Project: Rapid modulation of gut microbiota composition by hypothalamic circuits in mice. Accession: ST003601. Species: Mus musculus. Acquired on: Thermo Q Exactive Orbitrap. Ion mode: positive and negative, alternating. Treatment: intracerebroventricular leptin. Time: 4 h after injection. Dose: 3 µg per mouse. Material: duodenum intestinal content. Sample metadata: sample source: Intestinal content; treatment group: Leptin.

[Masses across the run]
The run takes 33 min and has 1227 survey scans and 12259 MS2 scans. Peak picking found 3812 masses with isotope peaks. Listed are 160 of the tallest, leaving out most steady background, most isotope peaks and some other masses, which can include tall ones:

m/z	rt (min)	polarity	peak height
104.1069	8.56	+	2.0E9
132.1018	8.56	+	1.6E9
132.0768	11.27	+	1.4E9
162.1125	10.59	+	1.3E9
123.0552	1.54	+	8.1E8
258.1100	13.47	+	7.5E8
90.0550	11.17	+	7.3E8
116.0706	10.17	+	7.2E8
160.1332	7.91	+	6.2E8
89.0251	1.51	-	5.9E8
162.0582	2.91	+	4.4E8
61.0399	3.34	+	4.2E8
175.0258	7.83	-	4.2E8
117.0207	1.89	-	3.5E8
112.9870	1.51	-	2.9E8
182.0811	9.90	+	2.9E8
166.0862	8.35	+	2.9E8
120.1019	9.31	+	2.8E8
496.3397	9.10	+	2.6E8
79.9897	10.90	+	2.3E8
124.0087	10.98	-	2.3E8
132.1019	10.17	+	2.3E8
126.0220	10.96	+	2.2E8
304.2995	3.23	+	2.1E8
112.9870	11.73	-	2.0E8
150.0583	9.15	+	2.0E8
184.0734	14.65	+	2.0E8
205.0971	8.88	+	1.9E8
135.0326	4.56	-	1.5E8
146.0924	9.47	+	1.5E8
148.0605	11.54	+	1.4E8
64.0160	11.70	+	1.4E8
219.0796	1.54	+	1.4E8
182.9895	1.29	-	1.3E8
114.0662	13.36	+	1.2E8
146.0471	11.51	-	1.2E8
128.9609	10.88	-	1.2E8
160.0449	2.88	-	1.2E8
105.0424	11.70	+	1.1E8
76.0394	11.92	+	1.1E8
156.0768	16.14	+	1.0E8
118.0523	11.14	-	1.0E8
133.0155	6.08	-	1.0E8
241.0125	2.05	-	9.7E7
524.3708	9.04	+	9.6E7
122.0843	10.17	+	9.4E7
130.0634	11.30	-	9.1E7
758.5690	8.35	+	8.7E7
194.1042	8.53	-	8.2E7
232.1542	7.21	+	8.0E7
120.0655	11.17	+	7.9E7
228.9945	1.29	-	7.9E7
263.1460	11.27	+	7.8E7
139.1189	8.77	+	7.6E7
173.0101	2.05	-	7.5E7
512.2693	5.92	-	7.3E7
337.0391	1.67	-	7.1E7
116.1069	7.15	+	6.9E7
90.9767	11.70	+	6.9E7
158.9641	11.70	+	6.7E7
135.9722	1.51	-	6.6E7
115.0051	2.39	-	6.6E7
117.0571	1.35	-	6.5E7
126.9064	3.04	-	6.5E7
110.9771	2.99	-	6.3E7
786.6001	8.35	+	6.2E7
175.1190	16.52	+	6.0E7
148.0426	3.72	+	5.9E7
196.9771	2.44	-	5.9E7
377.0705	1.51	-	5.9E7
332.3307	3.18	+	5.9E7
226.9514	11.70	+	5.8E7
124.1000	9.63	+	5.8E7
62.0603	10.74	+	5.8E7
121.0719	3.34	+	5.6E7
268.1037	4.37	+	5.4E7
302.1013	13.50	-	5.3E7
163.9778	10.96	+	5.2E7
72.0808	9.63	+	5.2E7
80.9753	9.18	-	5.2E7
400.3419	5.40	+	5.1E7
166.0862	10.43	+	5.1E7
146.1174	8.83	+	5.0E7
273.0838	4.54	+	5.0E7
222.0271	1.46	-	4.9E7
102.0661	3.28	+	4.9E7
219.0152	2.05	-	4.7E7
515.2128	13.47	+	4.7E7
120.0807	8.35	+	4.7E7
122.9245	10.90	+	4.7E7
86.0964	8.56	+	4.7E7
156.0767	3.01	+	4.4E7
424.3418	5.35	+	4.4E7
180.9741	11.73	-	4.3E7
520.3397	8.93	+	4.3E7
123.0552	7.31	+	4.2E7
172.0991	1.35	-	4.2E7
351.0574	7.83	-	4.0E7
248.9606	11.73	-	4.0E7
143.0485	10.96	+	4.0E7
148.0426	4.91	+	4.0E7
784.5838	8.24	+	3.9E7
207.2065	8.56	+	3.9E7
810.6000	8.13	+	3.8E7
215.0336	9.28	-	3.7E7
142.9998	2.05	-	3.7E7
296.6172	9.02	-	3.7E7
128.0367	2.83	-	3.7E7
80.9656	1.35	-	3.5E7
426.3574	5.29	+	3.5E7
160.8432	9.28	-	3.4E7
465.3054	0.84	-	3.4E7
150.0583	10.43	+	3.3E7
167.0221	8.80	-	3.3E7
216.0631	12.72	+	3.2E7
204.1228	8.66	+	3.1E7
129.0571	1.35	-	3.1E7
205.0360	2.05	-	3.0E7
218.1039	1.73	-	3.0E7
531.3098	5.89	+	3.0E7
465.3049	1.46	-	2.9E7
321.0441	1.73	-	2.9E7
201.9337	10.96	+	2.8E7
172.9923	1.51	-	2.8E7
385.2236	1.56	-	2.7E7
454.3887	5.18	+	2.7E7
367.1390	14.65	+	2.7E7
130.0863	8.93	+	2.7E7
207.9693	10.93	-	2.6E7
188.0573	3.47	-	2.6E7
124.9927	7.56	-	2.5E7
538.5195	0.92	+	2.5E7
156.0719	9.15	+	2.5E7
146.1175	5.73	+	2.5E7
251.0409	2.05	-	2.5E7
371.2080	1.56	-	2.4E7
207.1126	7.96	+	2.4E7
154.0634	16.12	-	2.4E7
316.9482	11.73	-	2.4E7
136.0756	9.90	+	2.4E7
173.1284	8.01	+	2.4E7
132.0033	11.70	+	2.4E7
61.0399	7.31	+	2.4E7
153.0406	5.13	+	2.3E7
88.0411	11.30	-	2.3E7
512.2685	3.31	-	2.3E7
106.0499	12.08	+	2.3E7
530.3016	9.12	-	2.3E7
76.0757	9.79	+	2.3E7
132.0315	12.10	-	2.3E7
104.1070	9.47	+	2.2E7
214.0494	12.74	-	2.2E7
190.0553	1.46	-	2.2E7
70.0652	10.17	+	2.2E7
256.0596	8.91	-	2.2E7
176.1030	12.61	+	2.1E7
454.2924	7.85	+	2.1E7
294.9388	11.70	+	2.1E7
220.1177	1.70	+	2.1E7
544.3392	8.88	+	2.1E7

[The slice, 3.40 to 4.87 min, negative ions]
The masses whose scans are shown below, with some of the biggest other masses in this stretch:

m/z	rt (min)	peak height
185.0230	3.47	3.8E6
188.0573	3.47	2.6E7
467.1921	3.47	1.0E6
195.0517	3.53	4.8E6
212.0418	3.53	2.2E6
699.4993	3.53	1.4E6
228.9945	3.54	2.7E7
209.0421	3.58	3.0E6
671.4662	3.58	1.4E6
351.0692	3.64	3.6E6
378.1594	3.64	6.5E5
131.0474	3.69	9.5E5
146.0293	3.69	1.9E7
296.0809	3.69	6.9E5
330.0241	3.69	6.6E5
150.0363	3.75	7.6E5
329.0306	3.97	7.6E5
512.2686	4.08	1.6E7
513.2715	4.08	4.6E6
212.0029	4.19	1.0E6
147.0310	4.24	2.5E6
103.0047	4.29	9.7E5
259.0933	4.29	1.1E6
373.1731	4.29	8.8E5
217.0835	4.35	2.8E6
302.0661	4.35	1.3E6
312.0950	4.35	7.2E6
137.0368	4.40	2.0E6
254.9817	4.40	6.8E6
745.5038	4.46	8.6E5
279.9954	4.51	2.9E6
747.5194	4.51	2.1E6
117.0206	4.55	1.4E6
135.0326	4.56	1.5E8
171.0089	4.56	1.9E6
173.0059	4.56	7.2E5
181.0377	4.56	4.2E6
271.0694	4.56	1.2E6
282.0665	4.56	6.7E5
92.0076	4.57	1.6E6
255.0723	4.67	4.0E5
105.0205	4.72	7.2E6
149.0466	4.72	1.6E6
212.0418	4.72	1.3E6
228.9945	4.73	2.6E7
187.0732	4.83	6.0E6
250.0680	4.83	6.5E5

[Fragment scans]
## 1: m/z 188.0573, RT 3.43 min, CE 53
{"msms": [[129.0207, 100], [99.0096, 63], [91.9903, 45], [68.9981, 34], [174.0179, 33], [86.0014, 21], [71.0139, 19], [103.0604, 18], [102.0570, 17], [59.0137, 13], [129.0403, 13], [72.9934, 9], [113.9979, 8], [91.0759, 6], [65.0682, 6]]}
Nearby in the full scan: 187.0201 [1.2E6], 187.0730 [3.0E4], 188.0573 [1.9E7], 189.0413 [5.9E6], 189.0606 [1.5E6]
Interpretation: Mass differences fit C3H2O3 to 102.0570, C5H7NO3 to 59.0137. Small ions: 72.9934 C2HO3-, 71.0139 C3H3O2-, 59.0137 C2H3O2-.

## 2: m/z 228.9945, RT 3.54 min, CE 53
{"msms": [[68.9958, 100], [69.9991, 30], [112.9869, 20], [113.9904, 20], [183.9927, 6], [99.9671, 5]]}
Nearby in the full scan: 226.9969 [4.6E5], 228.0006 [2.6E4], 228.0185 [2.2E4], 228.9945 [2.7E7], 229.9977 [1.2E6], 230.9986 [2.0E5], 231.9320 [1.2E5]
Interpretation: Ion formula C4H3F6O4-; adduct and structure open. Confidence 0.97. Class: Organooxygen compounds. A better scan would help confirm this.
Peak assignments:
68.9958 CF3-

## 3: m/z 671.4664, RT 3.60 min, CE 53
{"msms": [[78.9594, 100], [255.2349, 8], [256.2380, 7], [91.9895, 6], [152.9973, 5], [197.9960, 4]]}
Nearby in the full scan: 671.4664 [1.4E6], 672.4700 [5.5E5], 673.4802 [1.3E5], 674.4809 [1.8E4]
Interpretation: Likely formula C37H69O8P ([M-H]-, ion C37H68O8P-). Confidence 0.88. Class: Glycerophospholipids.
Peak assignments:
78.9594 O3P-

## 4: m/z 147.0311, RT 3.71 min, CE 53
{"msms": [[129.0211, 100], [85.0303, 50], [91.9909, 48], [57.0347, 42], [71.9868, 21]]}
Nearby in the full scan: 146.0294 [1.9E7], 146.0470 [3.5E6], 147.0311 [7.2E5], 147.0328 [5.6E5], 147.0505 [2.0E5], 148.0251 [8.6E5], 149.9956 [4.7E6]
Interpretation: Mass differences fit H2O to 129.0211. Small ions: 57.0347 C3H5O-. The spectrum may be mixed.

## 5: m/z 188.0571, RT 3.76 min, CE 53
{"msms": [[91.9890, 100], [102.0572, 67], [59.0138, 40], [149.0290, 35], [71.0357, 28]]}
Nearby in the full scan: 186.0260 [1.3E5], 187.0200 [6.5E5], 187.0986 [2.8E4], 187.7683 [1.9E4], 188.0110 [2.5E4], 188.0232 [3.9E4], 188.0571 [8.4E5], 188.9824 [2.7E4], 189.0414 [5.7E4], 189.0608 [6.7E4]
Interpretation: Tentative composition C7H10NO5-. A better scan would help confirm this.

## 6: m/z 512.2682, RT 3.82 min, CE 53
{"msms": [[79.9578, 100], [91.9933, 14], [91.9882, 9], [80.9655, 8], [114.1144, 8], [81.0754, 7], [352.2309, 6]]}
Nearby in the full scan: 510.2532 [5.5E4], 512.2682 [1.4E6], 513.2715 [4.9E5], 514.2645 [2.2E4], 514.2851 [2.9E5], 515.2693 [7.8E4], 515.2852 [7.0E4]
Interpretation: Likely formula C26H43NO7S ([M-H]-, ion C26H42NO7S-). Confidence 0.85. Class: Steroids and steroid derivatives. A better scan would help confirm this.
Chance of each structure for C26H43NO7S [M-H]-:
CC(C=CC(=O)NCCS(=O)(=O)O)C1CCC2C3C(O)C(O)C4CC(O)CCC4(C)C3CCC12C, p=12%
CC(CCC(=O)NCCS(=O)(=O)O)C1CCC2C3C(O)C=C4CC(O)CCC4(C)C3CC(O)C12C (in silico), p=3%
not listed, p=85%
Peak assignments:
80.9655 HO3S-
352.2309 C20H34NO2S-

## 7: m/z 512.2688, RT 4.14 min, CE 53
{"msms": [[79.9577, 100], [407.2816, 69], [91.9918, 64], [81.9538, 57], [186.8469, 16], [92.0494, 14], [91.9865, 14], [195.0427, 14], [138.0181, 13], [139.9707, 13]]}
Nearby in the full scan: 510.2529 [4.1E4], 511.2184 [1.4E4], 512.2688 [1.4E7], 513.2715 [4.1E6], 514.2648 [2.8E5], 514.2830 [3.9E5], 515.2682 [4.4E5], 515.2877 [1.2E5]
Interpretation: Tentative composition C26H42NO7S-. A better scan would help confirm this.

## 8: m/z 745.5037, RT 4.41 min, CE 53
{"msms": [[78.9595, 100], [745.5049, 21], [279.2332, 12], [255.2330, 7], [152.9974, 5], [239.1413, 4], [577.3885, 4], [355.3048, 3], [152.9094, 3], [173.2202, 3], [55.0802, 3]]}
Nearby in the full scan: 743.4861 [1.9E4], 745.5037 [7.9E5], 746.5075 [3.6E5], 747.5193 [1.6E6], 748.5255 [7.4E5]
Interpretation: Candidate ion formulas, none certain: C41H70N4O6P-, score 0.10.

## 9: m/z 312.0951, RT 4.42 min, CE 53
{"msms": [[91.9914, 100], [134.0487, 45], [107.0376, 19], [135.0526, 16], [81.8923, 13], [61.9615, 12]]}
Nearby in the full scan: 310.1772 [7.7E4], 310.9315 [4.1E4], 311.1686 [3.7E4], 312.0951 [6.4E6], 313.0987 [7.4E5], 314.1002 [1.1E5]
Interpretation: Tentatively Adenosine, Nc1ncnc2c1ncn2C1OC(CO)C(O)C1O or a related isomer (C10H13N5O4, [M+HCOO]-). A better scan would help confirm this. Confidence 0.63.
Chance of each structure for C10H13N5O4 [M+HCOO]-:
Adenosine, Nc1ncnc2c1ncn2C1OC(CO)C(O)C1O, p=44%
5-[(6-aminopurin-9-yl)methyl]oxolane-2,3,4-triol, Nc1ncnc2c1ncn2CC1OC(O)C(O)C1O, p=3%
not listed, p=53%
Peak assignments:
107.0376 C6H5NO-•
134.0487 C7H6N2O-•

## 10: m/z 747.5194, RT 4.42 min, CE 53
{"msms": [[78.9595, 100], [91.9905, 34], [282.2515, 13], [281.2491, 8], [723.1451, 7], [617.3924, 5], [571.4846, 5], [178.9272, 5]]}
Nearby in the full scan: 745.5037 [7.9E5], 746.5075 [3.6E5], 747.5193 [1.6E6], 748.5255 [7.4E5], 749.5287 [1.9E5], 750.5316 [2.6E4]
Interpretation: Probably PA 36:1, C39H75O8P, as [M+HCOO]-. A better scan would help confirm this. Confidence 0.75.
Peak assignments:
78.9595 O3P-
281.2491 C18H33O2-

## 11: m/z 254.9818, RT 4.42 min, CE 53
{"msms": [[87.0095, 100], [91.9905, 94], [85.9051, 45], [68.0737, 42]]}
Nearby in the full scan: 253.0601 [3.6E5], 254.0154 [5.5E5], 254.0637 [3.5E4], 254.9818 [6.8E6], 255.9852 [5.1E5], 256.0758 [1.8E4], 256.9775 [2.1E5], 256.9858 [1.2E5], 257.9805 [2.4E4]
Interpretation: Tentatively Ascorbic Acid 2-Sulfate, O=S(=O)(O)Oc1c(O)oc(C(O)CO)c1O or a related isomer (C6H8O9S, [M-H]-). A better scan would help confirm this. Confidence 0.53.
Chance of each structure for C6H8O9S [M-H]-:
Ascorbic Acid 2-Sulfate, O=S(=O)(O)Oc1c(O)oc(C(O)CO)c1O, p=37%
not listed, p=63%
Peak assignments:
87.0095 C3H3O3-

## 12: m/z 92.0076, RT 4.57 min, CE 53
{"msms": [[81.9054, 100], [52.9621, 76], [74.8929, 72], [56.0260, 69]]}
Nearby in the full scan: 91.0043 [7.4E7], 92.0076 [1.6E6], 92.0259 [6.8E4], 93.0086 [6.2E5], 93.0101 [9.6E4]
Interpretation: Reads as inorganic or metal-containing ion. Confidence 0.65.

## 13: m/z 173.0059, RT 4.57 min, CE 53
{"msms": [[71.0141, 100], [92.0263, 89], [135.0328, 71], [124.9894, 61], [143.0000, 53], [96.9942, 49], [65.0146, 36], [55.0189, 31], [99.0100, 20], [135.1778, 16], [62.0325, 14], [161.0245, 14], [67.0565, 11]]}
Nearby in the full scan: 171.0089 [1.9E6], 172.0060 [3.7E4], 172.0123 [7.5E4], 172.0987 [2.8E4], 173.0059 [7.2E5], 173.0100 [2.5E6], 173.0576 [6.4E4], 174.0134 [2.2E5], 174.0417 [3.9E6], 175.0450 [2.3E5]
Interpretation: Small ions: 71.0141 C3H3O2-. The spectrum may be mixed.

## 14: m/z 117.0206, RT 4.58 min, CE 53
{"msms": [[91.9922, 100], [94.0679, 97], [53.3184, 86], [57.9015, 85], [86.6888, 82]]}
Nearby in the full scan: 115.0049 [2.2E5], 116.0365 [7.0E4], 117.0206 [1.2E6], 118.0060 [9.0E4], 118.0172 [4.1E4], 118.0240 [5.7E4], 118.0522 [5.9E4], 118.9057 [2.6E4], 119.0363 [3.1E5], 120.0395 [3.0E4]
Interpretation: Tentative composition C5HN4-. Another ion of the same compound would help confirm this. Some main peaks are unassigned, so the spectrum may be mixed.

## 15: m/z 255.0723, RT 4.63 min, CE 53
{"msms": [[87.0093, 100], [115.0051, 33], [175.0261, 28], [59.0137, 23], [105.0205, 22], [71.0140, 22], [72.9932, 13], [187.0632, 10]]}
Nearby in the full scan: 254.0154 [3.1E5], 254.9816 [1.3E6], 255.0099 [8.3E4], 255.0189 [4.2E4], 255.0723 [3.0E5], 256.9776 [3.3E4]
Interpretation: Tentative composition C8H15O9-. Confidence 0.79. The spectrum may be mixed.
Peak assignments:
59.0137 C2H3O2-
71.0140 C3H3O2-
72.9932 C2HO3-
87.0093 C3H3O3-

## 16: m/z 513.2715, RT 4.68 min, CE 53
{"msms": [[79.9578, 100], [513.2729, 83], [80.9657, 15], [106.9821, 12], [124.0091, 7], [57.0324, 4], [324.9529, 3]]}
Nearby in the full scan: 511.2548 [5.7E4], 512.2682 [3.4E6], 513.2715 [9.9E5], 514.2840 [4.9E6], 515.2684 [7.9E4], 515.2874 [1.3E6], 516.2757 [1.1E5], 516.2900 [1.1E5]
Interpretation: Likely formula C26H43NO7S ([M-H]-, ion C26H42NO7S-). What was isolated is the M+1 isotope of that ion. Confidence 0.85.

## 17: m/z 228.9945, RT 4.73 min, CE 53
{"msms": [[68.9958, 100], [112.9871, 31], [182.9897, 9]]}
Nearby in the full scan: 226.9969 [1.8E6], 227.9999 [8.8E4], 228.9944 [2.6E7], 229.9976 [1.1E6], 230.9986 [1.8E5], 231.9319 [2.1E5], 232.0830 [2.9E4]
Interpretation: Tentative composition C4H3F6O4-. Confidence 0.84.
Peak assignments:
68.9958 CF3-
182.9897 C3HF6O2- loss of CH2O2

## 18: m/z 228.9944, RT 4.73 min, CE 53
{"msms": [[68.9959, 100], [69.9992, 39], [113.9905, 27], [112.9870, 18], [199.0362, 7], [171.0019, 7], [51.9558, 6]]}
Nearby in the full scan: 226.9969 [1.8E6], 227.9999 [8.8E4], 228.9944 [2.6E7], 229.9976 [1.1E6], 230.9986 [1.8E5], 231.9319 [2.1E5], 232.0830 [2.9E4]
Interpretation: Ion formula C4H3F6O4-; adduct and structure open. A better scan would help confirm this. Confidence 0.96.
Peak assignments:
68.9959 CF3-

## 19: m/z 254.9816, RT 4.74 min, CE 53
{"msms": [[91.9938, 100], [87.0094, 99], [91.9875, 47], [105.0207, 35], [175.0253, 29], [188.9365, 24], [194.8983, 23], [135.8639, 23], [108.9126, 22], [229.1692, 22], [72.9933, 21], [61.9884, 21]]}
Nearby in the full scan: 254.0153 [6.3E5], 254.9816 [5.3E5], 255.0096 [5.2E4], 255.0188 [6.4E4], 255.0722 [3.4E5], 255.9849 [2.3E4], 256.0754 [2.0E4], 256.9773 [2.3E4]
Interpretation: Ion formula C6H7O9S-; adduct and structure open. A better scan would help confirm this. Confidence 0.97.
Peak assignments:
72.9933 C2HO3-
87.0094 C3H3O3-
175.0253 C6H7O6- loss of SO3

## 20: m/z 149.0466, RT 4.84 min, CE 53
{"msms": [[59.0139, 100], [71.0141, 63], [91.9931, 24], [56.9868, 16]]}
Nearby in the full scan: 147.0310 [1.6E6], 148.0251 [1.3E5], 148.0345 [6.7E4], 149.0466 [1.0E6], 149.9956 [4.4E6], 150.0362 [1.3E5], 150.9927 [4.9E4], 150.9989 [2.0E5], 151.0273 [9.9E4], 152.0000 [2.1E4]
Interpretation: Likely formula C5H10O5 ([M-H]-, ion C5H9O5-). Confidence 0.70.
Peak assignments:
59.0139 C2H3O2- loss of C3H6O3
71.0141 C3H3O2- loss of C2H6O3

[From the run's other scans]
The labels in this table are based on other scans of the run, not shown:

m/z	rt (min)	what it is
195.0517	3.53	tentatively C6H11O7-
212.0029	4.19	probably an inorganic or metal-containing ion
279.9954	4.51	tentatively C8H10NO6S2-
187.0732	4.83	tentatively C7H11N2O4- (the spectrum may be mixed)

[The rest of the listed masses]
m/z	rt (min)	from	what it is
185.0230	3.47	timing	probably [M+Cl]- of the molecule that gives 195.0517 (tentatively C5H10O5)
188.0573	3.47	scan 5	tentatively C7H10NO5-
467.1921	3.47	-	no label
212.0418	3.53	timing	probably [M+NO3]- of the molecule that gives 195.0517 (tentatively C5H10O5)
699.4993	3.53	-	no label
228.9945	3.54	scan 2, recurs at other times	probably C4H3F6O4- (perhaps background, or a peak's tail)
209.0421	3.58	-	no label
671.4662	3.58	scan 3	probably C37H69O8P [M-H]-
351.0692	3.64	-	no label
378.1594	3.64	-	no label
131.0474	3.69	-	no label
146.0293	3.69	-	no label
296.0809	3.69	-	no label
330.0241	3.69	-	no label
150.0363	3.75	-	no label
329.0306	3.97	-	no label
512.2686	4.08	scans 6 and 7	probably C26H43NO7S [M-H]-
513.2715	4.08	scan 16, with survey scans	probably an isotope peak of 512.2686
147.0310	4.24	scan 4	no label
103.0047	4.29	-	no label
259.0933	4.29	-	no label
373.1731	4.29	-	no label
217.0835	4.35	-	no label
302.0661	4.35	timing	probably [M+Cl]- of the molecule that gives 312.0950 (tentatively Adenosine or an isomer)
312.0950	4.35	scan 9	tentatively Adenosine or an isomer, C10H13N5O4 [M+HCOO]-
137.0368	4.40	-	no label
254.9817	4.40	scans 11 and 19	tentatively Ascorbic Acid 2-Sulfate or an isomer, C6H8O9S [M-H]-
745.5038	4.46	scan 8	no label
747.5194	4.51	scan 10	likely PA 36:1, C39H75O8P [M+HCOO]-
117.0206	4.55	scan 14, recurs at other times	tentatively C5HN4- (the spectrum may be mixed) (perhaps background, or a peak's tail)
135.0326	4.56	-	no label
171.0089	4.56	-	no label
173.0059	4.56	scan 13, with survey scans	probably an isotope peak of 171.0089
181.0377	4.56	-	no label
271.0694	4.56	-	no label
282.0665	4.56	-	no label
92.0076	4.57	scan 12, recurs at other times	probably an inorganic or metal-containing ion (perhaps background, or a peak's tail)
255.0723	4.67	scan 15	tentatively C8H15O9- (the spectrum may be mixed)
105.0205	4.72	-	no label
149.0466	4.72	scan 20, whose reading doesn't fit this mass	no label
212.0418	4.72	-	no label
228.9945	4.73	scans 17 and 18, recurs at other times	tentatively C4H3F6O4- (perhaps background, or a peak's tail)
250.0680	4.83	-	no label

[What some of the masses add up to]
- At 3.53 min, 3 masses probably come from one molecule, C5H10O5: 195.0517 [M+HCOO]-, 185.0230 [M+Cl]- and 212.0418 [M+NO3]-.
- At 4.35 min, 2 masses probably come from one molecule, tentatively Adenosine or an isomer (C10H13N5O4): 312.0950 [M+HCOO]- and 302.0661 [M+Cl]-.